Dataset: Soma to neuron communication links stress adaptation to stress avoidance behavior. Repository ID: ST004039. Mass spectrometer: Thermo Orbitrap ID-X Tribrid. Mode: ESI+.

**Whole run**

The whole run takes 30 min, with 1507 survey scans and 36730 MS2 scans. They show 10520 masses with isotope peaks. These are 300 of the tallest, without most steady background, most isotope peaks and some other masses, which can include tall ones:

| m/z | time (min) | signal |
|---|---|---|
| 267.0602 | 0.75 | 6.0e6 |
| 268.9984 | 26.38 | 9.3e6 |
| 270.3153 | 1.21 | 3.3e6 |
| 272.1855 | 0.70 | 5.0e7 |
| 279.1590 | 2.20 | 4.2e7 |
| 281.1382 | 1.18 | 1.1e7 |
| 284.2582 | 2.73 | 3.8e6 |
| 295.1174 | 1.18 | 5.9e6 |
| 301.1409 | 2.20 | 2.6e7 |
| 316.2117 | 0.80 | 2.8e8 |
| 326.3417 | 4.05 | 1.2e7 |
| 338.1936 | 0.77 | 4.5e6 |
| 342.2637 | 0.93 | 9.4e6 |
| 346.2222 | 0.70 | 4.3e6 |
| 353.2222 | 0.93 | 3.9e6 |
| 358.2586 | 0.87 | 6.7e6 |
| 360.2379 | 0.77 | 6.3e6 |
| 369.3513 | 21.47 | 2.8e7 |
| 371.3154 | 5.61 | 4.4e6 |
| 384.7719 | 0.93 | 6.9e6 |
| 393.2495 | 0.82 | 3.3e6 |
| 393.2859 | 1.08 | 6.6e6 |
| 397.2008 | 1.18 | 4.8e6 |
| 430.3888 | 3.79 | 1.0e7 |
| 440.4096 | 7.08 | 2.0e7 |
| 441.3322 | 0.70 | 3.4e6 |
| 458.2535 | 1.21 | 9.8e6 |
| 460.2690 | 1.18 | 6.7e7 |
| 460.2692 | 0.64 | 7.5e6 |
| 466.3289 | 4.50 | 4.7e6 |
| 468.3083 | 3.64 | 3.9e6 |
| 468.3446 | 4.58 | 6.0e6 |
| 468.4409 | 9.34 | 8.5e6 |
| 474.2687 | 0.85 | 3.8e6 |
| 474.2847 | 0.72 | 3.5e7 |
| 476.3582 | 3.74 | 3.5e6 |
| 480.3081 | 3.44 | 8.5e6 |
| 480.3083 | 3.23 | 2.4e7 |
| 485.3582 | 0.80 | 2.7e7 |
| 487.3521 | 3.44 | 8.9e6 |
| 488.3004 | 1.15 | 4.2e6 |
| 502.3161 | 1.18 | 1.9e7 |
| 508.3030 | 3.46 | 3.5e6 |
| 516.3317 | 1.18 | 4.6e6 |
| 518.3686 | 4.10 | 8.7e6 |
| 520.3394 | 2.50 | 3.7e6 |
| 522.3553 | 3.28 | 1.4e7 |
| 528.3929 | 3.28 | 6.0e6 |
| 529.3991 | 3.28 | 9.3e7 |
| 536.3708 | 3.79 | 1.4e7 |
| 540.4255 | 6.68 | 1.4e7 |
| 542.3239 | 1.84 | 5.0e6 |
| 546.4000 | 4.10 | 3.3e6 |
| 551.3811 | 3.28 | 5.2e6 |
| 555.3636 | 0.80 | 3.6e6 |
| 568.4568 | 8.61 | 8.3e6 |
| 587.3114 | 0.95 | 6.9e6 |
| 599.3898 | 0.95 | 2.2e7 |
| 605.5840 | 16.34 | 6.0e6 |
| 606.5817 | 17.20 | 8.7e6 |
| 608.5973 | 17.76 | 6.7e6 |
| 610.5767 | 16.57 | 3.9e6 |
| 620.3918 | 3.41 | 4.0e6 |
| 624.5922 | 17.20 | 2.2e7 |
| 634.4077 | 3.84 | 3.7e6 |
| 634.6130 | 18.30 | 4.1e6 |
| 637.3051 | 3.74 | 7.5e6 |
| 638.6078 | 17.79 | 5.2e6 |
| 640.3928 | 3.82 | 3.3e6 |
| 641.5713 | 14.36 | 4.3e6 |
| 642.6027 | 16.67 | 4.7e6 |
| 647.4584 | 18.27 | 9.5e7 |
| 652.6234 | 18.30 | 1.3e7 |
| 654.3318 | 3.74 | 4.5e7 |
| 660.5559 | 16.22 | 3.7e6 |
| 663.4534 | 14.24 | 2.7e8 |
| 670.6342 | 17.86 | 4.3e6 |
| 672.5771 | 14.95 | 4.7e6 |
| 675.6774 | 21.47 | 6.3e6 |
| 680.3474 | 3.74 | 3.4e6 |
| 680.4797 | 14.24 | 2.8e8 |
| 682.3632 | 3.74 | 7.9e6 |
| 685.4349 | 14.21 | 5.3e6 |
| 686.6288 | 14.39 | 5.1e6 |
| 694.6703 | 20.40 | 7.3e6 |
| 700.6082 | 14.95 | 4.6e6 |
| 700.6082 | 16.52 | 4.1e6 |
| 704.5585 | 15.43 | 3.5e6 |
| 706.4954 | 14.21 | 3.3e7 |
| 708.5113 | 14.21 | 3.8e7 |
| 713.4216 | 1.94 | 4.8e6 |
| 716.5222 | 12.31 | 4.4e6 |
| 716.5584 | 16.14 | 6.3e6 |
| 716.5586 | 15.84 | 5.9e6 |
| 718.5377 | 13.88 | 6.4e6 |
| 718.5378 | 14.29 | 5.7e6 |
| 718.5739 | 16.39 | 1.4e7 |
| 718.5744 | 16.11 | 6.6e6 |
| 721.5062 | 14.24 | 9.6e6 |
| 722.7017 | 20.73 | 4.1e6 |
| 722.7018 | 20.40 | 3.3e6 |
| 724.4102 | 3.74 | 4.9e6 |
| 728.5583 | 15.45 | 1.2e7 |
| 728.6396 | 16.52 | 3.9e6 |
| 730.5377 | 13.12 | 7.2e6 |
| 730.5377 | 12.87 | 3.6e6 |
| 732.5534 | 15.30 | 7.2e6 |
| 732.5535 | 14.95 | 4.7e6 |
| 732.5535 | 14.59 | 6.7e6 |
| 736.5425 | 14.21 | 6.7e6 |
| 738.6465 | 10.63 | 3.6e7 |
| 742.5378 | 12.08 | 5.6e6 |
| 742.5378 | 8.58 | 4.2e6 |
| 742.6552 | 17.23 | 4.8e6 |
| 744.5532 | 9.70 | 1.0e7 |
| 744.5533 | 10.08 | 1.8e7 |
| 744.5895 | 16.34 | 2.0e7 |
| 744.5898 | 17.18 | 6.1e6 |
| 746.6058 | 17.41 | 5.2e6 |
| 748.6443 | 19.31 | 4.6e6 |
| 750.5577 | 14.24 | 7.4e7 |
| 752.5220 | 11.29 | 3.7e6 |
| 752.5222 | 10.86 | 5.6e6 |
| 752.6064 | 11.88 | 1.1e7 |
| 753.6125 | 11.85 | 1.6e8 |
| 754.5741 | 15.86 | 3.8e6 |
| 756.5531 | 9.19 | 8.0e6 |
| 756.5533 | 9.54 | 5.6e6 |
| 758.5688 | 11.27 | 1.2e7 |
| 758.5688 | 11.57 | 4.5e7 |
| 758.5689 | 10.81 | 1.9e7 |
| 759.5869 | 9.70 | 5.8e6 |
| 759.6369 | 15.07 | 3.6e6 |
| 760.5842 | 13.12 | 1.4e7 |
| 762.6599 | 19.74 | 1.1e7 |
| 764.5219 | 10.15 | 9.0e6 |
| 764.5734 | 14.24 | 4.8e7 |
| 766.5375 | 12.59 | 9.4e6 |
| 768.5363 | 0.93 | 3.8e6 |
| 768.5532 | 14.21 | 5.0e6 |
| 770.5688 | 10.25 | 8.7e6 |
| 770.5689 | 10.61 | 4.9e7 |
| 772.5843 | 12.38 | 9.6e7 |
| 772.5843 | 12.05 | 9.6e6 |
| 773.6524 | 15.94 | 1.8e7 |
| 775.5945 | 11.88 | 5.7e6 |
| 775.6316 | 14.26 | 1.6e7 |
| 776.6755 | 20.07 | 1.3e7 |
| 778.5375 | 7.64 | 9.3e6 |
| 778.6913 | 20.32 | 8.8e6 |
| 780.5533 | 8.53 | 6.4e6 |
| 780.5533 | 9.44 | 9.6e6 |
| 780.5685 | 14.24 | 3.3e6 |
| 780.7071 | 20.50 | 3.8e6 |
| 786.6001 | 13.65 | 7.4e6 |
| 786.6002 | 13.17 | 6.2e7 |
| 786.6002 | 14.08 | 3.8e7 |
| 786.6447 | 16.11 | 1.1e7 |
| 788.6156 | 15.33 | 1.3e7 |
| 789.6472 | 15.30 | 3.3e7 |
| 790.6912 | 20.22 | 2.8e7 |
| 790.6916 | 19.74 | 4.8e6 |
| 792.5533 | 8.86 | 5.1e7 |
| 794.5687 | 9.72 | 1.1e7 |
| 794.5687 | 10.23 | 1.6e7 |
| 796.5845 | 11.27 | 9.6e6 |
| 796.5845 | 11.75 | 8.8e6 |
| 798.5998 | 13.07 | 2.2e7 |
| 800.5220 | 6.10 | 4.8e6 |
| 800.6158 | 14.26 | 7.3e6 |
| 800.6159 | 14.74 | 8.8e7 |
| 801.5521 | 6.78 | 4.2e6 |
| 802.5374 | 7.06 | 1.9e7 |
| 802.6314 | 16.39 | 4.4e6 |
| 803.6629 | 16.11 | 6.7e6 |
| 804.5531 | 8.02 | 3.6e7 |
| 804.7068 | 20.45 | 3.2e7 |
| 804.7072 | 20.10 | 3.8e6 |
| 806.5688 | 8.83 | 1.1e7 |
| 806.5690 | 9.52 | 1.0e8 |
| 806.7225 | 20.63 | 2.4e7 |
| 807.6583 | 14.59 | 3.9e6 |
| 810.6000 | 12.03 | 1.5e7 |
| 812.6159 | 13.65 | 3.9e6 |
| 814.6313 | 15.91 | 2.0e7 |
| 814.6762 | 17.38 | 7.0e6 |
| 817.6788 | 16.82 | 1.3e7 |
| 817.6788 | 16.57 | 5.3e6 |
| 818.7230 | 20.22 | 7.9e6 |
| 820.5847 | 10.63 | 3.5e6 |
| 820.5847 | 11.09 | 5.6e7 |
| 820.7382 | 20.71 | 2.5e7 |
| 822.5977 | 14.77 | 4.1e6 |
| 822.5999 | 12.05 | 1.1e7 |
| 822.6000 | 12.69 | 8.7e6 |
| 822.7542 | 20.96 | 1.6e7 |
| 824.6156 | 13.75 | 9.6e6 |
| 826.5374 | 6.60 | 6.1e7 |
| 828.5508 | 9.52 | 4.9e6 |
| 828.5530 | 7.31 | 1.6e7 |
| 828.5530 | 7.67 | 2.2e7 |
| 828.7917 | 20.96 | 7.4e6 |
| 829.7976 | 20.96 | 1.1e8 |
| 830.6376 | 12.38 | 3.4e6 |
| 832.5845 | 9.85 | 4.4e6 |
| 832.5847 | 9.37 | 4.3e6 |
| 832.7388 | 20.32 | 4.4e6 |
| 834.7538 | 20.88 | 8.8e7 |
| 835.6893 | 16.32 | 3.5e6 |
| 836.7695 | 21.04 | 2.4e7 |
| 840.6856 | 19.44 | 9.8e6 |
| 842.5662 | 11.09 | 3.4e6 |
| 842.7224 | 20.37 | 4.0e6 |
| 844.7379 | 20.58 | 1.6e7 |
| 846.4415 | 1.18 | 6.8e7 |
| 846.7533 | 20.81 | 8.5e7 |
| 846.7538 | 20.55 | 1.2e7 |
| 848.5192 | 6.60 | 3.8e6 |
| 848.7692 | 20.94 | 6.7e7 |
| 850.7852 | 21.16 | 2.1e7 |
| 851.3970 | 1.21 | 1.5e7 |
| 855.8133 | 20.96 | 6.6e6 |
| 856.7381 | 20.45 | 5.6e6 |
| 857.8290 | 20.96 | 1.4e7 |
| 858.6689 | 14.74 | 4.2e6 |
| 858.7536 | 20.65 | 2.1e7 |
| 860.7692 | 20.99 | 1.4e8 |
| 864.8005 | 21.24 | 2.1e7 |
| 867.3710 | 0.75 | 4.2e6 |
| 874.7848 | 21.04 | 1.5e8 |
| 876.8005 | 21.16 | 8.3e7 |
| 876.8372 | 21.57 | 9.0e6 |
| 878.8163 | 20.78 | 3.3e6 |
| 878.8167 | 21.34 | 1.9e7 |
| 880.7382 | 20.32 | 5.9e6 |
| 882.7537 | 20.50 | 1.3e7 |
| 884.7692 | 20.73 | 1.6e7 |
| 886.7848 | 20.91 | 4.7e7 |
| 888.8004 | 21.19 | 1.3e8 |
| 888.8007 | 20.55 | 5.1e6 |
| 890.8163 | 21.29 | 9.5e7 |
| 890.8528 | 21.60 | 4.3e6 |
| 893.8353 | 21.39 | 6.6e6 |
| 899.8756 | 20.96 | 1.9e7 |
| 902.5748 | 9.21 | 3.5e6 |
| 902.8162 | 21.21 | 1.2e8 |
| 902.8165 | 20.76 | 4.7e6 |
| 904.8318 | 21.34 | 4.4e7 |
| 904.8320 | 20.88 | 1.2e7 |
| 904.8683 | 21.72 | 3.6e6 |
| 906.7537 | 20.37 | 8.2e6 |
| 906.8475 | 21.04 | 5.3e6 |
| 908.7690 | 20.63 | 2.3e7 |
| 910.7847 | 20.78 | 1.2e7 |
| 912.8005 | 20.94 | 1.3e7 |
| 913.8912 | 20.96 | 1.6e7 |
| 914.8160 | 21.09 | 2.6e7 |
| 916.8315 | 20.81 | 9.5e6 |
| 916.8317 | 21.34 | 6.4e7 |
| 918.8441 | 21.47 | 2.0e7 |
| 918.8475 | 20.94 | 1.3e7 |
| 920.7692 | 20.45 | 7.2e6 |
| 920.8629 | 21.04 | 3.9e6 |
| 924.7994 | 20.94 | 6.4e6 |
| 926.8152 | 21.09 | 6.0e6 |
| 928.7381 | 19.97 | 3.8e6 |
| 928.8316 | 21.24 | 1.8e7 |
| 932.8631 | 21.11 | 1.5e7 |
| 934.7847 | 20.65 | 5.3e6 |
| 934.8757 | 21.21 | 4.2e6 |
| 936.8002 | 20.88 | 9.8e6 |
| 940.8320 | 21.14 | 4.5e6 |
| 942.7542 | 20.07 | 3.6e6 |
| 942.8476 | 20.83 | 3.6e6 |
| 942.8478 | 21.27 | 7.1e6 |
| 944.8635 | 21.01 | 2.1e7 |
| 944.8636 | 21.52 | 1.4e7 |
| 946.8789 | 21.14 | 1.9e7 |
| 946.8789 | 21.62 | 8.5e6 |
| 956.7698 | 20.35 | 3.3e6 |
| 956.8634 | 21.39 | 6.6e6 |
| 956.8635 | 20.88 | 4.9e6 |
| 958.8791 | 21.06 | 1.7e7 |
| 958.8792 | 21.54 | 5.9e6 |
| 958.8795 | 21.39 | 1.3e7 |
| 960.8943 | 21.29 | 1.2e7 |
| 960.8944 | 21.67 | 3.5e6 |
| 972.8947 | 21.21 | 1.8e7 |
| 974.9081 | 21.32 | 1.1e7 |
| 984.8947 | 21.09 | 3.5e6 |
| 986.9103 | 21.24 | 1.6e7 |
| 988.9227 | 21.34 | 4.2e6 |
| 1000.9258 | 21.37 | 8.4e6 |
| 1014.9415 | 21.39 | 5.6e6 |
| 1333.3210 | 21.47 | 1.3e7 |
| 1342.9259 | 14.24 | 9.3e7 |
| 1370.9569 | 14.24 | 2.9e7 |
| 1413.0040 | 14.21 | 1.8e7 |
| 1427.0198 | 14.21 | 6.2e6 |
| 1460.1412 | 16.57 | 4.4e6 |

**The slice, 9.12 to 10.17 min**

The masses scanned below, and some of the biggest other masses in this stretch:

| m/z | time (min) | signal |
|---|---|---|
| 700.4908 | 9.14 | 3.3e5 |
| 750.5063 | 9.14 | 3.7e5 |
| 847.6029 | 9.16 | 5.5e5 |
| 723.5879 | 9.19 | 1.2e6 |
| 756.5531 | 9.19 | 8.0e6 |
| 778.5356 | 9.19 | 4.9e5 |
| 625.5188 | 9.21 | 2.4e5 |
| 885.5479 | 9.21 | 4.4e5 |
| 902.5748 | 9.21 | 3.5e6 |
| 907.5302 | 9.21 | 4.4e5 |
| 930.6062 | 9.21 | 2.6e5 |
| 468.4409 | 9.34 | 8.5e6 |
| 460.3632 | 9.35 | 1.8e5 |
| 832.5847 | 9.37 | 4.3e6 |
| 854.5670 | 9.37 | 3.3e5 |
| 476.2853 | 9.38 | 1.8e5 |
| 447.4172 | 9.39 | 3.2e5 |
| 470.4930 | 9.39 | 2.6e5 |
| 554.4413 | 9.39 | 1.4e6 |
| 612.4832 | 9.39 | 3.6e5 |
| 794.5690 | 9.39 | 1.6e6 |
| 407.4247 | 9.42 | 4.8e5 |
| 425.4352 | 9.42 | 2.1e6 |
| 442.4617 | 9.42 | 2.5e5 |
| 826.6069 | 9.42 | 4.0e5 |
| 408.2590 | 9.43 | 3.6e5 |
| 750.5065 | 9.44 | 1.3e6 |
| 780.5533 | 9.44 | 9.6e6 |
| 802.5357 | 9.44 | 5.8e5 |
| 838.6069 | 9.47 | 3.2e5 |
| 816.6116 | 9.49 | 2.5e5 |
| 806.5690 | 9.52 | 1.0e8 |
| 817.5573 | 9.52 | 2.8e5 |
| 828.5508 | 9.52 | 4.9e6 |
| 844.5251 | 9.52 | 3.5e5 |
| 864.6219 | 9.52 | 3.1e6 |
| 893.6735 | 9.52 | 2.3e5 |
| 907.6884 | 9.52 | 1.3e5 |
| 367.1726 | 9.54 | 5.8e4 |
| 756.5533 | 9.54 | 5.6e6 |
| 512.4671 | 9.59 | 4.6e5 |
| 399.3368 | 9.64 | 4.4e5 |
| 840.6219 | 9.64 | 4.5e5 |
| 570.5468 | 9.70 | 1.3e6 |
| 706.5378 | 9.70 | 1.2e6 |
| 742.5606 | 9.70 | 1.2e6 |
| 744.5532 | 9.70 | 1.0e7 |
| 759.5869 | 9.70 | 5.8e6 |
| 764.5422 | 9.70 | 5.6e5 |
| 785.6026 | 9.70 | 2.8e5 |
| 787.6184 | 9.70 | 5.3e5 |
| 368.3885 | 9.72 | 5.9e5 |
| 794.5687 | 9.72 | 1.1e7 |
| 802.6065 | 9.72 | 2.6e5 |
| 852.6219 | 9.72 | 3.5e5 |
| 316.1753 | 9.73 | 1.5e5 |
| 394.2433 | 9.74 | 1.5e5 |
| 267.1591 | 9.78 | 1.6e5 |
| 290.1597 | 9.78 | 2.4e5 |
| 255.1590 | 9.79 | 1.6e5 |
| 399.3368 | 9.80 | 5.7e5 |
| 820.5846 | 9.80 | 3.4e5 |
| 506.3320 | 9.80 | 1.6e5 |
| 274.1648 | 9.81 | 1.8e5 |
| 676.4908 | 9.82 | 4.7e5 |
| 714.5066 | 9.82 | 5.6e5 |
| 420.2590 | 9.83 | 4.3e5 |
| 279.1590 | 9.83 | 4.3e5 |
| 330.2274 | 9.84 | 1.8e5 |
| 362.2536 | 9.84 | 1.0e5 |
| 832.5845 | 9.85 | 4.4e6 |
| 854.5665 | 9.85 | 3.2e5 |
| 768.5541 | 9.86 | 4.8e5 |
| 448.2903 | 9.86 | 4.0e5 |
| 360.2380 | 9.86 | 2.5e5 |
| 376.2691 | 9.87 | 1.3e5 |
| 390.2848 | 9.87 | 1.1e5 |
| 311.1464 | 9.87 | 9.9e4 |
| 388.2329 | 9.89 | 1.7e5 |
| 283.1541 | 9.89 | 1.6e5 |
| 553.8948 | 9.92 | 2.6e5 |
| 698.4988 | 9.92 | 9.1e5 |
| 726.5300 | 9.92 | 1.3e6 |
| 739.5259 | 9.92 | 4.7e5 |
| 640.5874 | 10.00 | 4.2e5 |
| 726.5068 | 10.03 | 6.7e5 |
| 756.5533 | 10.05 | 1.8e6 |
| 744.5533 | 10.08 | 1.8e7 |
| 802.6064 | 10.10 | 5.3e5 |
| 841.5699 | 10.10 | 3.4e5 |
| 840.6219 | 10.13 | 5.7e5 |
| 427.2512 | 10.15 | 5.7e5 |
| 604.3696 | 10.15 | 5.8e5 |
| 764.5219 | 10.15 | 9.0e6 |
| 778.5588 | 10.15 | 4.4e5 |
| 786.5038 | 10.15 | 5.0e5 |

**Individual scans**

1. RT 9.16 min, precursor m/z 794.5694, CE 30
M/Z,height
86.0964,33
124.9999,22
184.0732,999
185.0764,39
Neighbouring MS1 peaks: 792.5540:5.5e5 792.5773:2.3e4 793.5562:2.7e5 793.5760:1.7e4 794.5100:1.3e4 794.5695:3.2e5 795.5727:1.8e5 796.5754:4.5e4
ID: Likely formula C45H80NO8P ([M+H]+, ion C45H81NO8P+). Confidence 1.00.

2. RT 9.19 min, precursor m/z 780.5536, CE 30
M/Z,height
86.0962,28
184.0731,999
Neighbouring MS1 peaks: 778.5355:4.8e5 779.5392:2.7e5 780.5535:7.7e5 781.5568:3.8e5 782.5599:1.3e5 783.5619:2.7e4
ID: Level 3: PC 36:5 | C44H78NO8P | [M+H]+.

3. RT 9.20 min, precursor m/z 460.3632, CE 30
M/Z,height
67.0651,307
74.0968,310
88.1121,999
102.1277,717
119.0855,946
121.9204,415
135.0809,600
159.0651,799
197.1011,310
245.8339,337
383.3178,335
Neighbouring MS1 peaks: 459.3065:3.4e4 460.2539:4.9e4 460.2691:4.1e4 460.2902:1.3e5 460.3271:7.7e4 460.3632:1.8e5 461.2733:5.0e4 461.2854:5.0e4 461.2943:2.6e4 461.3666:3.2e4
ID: Composition C25H50NO6+; not identified further. Confidence 0.96.

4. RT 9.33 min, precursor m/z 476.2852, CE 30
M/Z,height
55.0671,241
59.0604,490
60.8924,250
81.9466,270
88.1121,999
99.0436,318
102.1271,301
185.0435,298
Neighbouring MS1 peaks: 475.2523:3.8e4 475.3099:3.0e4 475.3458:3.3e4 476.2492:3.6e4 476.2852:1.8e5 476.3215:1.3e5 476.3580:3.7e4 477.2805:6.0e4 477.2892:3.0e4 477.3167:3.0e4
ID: Low-mass fragments fit 102.1271 C6H16N+, 99.0436 C5H7O2+, 88.1121 C5H14N+, 59.0604 C2H7N2+. No confident formula. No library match. The spectrum may be mixed.

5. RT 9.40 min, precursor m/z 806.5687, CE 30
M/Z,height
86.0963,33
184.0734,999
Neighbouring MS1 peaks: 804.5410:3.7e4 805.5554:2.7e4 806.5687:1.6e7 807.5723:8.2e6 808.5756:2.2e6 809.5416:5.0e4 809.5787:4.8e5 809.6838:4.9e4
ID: Lipid PC 38:6 (C46H80NO8P, [M+H]+); chains and positions are not fixed. Confidence 0.96.

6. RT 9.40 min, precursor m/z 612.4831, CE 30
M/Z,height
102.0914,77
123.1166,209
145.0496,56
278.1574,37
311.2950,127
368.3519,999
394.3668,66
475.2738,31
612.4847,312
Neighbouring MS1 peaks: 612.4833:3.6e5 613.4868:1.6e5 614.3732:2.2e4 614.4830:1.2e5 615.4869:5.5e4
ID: Best ion formula, uncertain: C35H66NO7+. Confidence 0.62.

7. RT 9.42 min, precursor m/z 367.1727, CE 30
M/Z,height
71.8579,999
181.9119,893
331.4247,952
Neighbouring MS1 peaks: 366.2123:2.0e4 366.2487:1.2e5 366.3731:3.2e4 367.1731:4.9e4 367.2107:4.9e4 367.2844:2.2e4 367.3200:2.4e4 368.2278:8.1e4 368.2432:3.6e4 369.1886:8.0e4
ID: Best ion formula, uncertain: C17H28NaO7+. This ion alone may not settle the call. Some main peaks are unassigned, so the spectrum may be mixed. The spectrum may be mixed.

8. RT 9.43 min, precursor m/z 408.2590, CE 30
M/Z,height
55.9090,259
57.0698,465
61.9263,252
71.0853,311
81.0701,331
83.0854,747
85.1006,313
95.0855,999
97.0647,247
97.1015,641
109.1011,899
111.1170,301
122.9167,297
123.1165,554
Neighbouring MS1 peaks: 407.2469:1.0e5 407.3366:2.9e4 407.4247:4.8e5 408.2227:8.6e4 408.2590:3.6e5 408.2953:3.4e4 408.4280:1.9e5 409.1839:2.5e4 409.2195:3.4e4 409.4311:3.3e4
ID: Level 4: C19H34O8 | [M+NH4]+.

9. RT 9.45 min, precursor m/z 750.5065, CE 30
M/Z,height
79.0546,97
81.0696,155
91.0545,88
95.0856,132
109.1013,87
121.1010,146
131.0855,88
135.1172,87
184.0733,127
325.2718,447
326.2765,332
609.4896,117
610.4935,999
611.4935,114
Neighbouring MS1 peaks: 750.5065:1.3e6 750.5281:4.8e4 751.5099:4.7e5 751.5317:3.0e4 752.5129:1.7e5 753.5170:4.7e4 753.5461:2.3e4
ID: Fragment formulas: 610.4935 C36H69NO4P+, 184.0733 C5H15NO4P+, 121.1010 C9H13+, 95.0856 C7H11+, 81.0696 C6H9+, 79.0546 C6H7+. Composition C42H73NO8P+; not identified further. Confidence 1.00.

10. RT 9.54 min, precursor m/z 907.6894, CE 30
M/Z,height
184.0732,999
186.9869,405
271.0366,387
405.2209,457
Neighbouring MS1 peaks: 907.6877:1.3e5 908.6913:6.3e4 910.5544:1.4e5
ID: A weak lead: PC 44:6, C52H92NO8P, [M+NH4]+. Confidence 0.62.

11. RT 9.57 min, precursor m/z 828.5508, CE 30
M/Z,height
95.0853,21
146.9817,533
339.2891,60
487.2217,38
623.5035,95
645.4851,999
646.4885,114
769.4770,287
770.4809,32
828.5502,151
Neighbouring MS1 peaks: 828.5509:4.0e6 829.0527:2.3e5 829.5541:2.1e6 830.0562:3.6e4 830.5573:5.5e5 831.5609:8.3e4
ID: Appears at about the same time as scan 5, and together they fit one molecule, C46H80NO8P, as [M+H]+ there and [M+Na]+ here. That would make the ion C46H80NNaO8P+.

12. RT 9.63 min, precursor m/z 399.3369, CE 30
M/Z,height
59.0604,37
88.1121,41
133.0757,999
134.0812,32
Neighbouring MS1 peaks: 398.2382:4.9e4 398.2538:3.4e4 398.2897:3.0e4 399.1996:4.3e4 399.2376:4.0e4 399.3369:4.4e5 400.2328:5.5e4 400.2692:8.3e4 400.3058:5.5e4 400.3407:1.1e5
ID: Composition C26H43N2O+; not identified further. Confidence 0.97.

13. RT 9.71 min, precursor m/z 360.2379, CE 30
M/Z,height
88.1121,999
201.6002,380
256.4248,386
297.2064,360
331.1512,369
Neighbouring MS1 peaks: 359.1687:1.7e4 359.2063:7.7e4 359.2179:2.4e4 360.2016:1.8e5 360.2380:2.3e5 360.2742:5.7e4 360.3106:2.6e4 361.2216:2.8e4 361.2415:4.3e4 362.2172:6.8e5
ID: Best ion formula, uncertain: C18H34NO6+. Confidence 0.90. The spectrum may be mixed.

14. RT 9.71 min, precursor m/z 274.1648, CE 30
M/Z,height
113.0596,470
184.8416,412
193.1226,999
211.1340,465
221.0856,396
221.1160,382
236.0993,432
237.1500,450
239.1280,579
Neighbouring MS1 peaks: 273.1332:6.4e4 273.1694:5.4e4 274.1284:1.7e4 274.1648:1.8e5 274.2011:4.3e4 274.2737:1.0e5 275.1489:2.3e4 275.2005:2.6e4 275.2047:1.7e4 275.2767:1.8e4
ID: Mass differences fit H2O + NH3 to 239.1280. Fragment formulas: 239.1280 C13H19O4+, 221.1160 C13H17O3+, 193.1226 C12H17O2+, 113.0596 C6H9O2+. Best ion formula, uncertain: C13H24NO5+. Confidence 0.65.

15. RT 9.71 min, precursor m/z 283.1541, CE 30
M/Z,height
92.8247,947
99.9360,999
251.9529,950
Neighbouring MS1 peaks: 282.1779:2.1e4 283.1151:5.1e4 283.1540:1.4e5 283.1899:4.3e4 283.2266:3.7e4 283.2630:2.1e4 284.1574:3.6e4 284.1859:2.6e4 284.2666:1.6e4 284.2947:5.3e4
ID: Best ion formula, uncertain: C15H23O5+. A better scan would help confirm this. Some main peaks are unassigned, so the spectrum may be mixed. The spectrum may be mixed.

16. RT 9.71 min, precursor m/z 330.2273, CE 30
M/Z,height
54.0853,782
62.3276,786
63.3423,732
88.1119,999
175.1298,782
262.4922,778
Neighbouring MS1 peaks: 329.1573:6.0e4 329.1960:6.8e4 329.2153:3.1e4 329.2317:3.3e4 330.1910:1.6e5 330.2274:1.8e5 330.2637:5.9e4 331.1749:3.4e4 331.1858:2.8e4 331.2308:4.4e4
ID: Best ion formula, uncertain: C17H32NO5+. Some main peaks are unassigned, so the spectrum may be mixed. The spectrum may be mixed.

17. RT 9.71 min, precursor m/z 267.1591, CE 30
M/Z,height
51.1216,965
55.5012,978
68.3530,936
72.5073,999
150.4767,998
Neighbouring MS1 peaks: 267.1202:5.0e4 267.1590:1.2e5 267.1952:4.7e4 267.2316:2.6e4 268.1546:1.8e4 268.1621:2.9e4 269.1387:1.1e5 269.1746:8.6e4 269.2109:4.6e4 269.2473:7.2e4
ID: Best ion formula, uncertain: C15H23O4+. A better scan would help confirm this. Some main peaks are unassigned, so the spectrum may be mixed. The spectrum may be mixed.

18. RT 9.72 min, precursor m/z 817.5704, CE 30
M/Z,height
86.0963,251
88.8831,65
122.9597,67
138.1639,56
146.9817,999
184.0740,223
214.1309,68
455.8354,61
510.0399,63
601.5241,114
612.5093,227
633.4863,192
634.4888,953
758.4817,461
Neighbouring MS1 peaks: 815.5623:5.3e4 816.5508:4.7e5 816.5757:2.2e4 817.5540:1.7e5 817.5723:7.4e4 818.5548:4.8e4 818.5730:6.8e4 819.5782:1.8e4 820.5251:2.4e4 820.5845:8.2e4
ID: Best ion formula, uncertain: C43H82N2O10P+. This ion alone may not settle the call. The spectrum may be mixed.

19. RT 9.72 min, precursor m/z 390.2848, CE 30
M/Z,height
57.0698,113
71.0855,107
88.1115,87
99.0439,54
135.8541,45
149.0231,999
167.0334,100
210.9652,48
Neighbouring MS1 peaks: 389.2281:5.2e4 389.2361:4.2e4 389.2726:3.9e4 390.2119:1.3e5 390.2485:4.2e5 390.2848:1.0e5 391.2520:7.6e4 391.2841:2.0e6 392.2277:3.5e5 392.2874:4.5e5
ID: Best ion formula, uncertain: C20H40NO6+. This ion alone may not settle the call. Confidence 0.57. The spectrum may be mixed.

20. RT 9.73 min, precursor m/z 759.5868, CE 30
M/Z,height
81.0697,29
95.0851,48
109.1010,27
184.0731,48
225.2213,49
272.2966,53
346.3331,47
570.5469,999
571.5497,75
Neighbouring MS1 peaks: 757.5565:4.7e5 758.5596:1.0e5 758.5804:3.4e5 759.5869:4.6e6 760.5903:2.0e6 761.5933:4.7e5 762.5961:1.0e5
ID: Candidate ion formulas, none certain: C45H79N2O7+, score 0.13. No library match.

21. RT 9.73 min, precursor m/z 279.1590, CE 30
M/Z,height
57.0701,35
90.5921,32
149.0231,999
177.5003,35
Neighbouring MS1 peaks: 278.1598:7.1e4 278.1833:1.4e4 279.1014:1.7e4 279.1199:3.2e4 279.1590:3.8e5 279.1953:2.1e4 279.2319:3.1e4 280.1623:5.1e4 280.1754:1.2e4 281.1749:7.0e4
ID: [M+H]+ of C16H22O4; a weak lead is Diisobutyl phthalate, CC(C)COC(=O)c1ccccc1C(=O)OCC(C)C or something close to it. A better scan would help confirm this. Confidence 0.55.
Possible structures for C16H22O4 [M+H]+ (probability): Diisobutyl phthalate, CC(C)COC(=O)c1ccccc1C(=O)OCC(C)C: 0.26 | Dibutyl phthalate, CCCCOC(=O)c1ccccc1C(=O)OCCCC: 0.11 | MEHP, CCCCC(CC)COC(=O)c1ccccc1C(=O)O: 0.04 | Octyl hydrogen phthalate, CCCCCCCCOC(=O)c1ccccc1C(=O)O: 0.03 | not listed: 0.56

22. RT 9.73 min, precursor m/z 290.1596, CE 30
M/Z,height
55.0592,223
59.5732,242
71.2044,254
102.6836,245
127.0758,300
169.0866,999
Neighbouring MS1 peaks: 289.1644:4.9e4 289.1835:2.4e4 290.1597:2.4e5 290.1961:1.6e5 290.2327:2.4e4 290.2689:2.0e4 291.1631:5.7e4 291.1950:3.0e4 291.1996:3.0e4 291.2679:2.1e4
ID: Composition C13H24NO6+; not identified further. A better scan would help confirm this.

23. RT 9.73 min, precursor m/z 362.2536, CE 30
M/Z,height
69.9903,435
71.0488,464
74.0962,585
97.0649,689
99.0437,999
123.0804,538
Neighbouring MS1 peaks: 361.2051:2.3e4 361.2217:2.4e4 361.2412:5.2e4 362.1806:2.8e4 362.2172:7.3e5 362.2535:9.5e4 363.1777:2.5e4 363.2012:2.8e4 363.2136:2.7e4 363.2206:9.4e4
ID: Composition C18H36NO6+; not identified further. A better scan would help confirm this. Confidence 0.91. The spectrum may be mixed.

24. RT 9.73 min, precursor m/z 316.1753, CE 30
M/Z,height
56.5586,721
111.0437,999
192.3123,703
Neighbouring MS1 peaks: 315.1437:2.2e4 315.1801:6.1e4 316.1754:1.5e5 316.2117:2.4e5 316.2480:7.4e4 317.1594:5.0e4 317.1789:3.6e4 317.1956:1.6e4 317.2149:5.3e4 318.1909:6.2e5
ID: Best ion formula, uncertain: C15H26NO6+. A better scan would help confirm this. Some main peaks are unassigned, so the spectrum may be mixed. The spectrum may be mixed.

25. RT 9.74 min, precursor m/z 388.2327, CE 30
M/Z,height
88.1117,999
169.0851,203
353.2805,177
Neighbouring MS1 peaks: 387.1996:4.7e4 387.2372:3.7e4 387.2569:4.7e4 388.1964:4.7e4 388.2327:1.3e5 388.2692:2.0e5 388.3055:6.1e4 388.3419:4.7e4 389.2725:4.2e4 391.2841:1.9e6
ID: Best ion formula, uncertain: C19H34NO7+. This ion alone may not settle the call. Confidence 0.80. The spectrum may be mixed.

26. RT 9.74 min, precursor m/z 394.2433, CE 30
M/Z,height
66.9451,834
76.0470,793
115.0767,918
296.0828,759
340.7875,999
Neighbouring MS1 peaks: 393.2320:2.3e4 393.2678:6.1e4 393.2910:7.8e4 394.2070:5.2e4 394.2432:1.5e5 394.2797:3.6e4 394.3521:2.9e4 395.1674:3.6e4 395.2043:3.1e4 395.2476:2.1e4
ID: Best ion formula, uncertain: C18H36NO8+. This ion alone may not settle the call. Some main peaks are unassigned, so the spectrum may be mixed.

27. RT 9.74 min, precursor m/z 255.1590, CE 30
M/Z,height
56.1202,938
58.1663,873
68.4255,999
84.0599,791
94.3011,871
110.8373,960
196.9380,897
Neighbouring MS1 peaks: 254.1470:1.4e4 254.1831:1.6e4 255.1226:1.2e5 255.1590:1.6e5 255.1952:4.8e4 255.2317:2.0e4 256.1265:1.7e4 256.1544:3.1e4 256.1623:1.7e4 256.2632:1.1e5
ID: Best ion formula, uncertain: C14H23O4+. A better scan would help confirm this. Some main peaks are unassigned, so the spectrum may be mixed. The spectrum may be mixed.

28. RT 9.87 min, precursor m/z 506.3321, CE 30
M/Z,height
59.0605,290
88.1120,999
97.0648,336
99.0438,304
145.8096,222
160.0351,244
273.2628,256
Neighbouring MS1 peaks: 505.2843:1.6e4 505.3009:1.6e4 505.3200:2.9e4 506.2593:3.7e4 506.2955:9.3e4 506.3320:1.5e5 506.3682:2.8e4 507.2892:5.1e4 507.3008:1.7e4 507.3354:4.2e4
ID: Low-mass fragments fit 99.0438 C5H7O2+, 97.0648 C6H9O+, 88.1120 C5H14N+, 59.0605 C2H7N2+. No confident formula. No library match. The spectrum may be mixed.

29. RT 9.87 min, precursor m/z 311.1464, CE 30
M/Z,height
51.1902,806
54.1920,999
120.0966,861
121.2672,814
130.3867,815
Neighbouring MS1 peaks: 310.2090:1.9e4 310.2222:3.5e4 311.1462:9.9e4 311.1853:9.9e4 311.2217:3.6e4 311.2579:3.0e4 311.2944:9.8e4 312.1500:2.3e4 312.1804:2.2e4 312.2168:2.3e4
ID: Best ion formula, uncertain: C14H24NaO6+. This ion alone may not settle the call. Some main peaks are unassigned, so the spectrum may be mixed. The spectrum may be mixed.

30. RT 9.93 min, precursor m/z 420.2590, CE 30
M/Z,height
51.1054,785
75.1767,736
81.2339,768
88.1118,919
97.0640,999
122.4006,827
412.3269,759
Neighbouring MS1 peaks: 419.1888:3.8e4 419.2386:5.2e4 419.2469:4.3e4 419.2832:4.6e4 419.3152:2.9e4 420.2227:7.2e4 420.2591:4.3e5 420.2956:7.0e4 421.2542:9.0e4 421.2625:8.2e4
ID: Best ion formula, uncertain: C20H38NO8+. Some main peaks are unassigned, so the spectrum may be mixed.

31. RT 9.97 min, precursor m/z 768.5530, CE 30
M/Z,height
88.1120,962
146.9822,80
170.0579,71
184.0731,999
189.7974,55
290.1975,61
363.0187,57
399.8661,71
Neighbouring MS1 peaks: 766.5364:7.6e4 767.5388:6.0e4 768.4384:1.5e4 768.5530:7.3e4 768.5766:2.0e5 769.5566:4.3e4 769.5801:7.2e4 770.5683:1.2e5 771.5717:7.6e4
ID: Likely formula C43H78NO8P ([M+H]+, ion C43H79NO8P+). Confidence 0.94. Likely class: Glycerophospholipids. The spectrum may be mixed.

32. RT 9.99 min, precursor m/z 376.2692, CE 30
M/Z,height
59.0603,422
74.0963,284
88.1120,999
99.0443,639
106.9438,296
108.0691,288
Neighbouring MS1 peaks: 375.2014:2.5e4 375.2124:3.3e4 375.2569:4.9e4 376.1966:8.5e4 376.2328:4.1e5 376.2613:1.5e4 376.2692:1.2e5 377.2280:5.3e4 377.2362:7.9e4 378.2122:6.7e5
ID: Best ion formula, uncertain: C19H38NO6+. A better scan would help confirm this. Confidence 0.88. The spectrum may be mixed.

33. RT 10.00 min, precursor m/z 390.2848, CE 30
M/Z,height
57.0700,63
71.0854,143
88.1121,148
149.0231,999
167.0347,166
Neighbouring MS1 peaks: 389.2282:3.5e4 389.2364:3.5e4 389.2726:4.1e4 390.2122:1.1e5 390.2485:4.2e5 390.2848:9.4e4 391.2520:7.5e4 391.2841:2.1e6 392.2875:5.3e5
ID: Best ion formula, uncertain: C20H40NO6+. This ion alone may not settle the call. Confidence 0.82. The spectrum may be mixed.

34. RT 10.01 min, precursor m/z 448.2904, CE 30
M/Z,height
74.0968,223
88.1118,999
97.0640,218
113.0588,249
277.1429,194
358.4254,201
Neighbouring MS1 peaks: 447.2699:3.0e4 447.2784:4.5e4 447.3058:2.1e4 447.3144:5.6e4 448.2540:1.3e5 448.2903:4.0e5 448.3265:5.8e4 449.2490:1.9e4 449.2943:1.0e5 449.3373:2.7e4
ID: Best ion formula, uncertain: C22H42NO8+. Confidence 0.51.

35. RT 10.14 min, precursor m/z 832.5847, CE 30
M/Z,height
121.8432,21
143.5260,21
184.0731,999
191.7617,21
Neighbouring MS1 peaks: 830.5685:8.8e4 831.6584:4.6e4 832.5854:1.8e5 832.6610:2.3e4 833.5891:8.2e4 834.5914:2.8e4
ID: Likely formula C48H82NO8P ([M+H]+, ion C48H83NO8P+). Confidence 0.93. Likely class: Glycerophospholipids. A better scan would help confirm this.

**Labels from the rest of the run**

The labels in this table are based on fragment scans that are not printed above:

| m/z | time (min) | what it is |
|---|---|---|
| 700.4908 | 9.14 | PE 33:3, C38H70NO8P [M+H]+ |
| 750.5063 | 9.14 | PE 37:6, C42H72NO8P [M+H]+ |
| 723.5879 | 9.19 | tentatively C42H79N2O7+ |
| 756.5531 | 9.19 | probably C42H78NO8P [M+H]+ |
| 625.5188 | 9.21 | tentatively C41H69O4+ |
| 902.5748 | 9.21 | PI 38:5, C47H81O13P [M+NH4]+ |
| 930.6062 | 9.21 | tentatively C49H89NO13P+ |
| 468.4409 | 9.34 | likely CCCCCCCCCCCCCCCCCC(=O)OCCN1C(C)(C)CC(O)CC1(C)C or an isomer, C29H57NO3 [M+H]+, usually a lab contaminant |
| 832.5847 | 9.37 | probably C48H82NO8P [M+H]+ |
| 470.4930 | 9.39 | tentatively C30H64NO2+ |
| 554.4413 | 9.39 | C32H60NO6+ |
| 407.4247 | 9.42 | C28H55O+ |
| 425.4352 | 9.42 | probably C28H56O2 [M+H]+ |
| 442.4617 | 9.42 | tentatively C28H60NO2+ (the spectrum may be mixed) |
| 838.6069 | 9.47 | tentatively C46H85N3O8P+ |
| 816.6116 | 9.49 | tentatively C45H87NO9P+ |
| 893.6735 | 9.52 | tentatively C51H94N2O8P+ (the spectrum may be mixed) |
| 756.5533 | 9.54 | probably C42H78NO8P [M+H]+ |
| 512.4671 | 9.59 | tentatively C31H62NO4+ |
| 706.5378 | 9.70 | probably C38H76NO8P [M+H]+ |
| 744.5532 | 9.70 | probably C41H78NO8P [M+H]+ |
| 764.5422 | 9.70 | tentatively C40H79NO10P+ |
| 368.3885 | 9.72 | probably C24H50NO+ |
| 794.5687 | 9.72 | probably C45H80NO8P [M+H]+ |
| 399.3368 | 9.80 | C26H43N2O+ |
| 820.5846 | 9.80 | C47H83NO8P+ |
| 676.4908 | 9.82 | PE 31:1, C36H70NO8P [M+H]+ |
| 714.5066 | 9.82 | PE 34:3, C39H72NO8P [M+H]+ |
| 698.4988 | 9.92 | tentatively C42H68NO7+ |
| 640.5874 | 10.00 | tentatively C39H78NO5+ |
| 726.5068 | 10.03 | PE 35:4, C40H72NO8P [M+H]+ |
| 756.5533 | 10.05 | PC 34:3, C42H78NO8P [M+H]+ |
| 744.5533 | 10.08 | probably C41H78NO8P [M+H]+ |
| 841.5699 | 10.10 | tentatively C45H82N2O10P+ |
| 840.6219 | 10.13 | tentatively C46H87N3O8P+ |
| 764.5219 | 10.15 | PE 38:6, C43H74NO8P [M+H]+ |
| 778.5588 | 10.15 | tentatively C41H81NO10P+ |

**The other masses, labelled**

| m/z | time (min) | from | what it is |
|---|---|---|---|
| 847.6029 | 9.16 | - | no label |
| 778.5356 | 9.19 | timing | probably [M+Na]+ of the molecule that gives 756.5531 (C42H78NO8P) |
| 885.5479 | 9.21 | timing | probably [M+H]+ of the molecule that gives 902.5748 (PI 38:5) |
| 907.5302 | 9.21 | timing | probably [M+Na]+ of the molecule that gives 902.5748 (PI 38:5) |
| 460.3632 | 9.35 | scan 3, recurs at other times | C25H50NO6+ (perhaps background, or a peak's tail) |
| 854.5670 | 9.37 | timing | probably [M+Na]+ of the molecule that gives 832.5847 (C48H82NO8P) |
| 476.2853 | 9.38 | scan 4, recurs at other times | no label (perhaps background, or a peak's tail) |
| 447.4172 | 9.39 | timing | probably [M+Na]+ of the molecule that gives 425.4352 (C28H56O2) |
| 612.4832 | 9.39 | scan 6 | tentatively C35H66NO7+ |
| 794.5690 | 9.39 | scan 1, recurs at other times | probably C45H80NO8P [M+H]+ (perhaps background, or a peak's tail) |
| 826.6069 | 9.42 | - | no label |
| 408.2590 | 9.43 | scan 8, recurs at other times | probably C19H34O8 [M+NH4]+ (perhaps background, or a peak's tail) |
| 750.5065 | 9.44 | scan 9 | C42H73NO8P+ |
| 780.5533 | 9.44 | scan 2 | PC 36:5, C44H78NO8P [M+H]+ |
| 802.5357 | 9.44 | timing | probably [M+Na]+ of the molecule that gives 780.5533 (PC 36:5) |
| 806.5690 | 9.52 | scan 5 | PC 38:6, C46H80NO8P [M+H]+ |
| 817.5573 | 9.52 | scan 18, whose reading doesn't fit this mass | no label |
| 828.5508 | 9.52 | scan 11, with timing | probably [M+Na]+ of the molecule that gives 806.5690 (PC 38:6) |
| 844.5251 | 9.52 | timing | probably [M+K]+ of the molecule that gives 806.5690 (PC 38:6) |
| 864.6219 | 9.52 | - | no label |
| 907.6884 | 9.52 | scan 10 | tentatively PC 44:6, C52H92NO8P [M+NH4]+ |
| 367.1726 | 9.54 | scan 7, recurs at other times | tentatively C17H28NaO7+ (the spectrum may be mixed) (perhaps background, or a peak's tail) |
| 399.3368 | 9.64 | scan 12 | C26H43N2O+ |
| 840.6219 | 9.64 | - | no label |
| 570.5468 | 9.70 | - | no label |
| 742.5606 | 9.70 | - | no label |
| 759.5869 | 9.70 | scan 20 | no label |
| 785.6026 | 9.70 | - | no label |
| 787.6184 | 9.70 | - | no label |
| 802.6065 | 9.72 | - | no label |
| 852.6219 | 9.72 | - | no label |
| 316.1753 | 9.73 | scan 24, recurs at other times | tentatively C15H26NO6+ (the spectrum may be mixed) (perhaps background, or a peak's tail) |
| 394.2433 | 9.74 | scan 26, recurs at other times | tentatively C18H36NO8+ (the spectrum may be mixed) (perhaps background, or a peak's tail) |
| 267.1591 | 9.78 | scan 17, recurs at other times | tentatively C15H23O4+ (the spectrum may be mixed) (perhaps background, or a peak's tail) |
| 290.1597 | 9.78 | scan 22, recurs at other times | probably C13H24NO6+ (perhaps background, or a peak's tail) |
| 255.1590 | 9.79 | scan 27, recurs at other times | tentatively C14H23O4+ (the spectrum may be mixed) (perhaps background, or a peak's tail) |
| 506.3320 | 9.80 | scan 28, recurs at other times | no label (perhaps background, or a peak's tail) |
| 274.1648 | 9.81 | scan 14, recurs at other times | tentatively C13H24NO5+ (perhaps background, or a peak's tail) |
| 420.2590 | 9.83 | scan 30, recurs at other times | tentatively C20H38NO8+ (the spectrum may be mixed) (perhaps background, or a peak's tail) |
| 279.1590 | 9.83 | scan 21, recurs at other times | tentatively Diisobutyl phthalate or an isomer, C16H22O4 [M+H]+, usually a lab contaminant (perhaps background, or a peak's tail) |
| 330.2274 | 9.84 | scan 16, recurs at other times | tentatively C17H32NO5+ (the spectrum may be mixed) (perhaps background, or a peak's tail) |
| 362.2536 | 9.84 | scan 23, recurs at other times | probably C18H36NO6+ (the spectrum may be mixed) (perhaps background, or a peak's tail) |
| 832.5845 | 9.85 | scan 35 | probably C48H82NO8P [M+H]+ |
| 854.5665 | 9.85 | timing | probably [M+Na]+ of the molecule that gives 832.5845 (C48H82NO8P) |
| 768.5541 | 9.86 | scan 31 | probably C43H78NO8P [M+H]+ (the spectrum may be mixed) |
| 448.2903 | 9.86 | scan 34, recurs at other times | tentatively C22H42NO8+ (perhaps background, or a peak's tail) |
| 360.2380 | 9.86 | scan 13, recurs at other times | tentatively C18H34NO6+ (the spectrum may be mixed) (perhaps background, or a peak's tail) |
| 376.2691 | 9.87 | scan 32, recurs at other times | tentatively C19H38NO6+ (the spectrum may be mixed) (perhaps background, or a peak's tail) |
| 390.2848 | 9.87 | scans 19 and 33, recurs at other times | tentatively C20H40NO6+ (the spectrum may be mixed) (perhaps background, or a peak's tail) |
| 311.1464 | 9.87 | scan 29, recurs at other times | tentatively C14H24NaO6+ (the spectrum may be mixed) (perhaps background, or a peak's tail) |
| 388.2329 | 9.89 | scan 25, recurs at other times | tentatively C19H34NO7+ (the spectrum may be mixed) (perhaps background, or a peak's tail) |
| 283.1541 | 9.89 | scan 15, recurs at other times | tentatively C15H23O5+ (the spectrum may be mixed) (perhaps background, or a peak's tail) |
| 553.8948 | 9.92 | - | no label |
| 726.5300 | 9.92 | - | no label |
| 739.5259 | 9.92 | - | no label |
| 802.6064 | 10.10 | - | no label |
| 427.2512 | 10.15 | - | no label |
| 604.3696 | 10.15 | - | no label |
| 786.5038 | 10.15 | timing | probably [M+Na]+ of the molecule that gives 764.5219 (PE 38:6) |

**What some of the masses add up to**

- At 9.19 min, 2 masses probably come from one molecule, C42H78NO8P: 756.5531 [M+H]+ and 778.5356 [M+Na]+.
- At 9.21 min, 3 masses probably come from one molecule, PI 38:5 (C47H81O13P): 902.5748 [M+NH4]+, 885.5479 [M+H]+ and 907.5302 [M+Na]+.
- At 9.37 min, 2 masses probably come from one molecule, C48H82NO8P: 832.5847 [M+H]+ and 854.5670 [M+Na]+.
- At 9.42 min, 2 masses probably come from one molecule, C28H56O2: 425.4352 [M+H]+ and 447.4172 [M+Na]+.
- At 9.44 min, 2 masses probably come from one molecule, PC 36:5 (C44H78NO8P): 780.5533 [M+H]+ and 802.5357 [M+Na]+.
- At 9.52 min, 3 masses probably come from one molecule, PC 38:6 (C46H80NO8P): 806.5690 [M+H]+, 828.5508 [M+Na]+ and 844.5251 [M+K]+.
- At 9.85 min, 2 masses probably come from one molecule, C48H82NO8P: 832.5845 [M+H]+ and 854.5665 [M+Na]+.
- At 10.15 min, 2 masses probably come from one molecule, PE 38:6 (C43H74NO8P): 764.5219 [M+H]+ and 786.5038 [M+Na]+.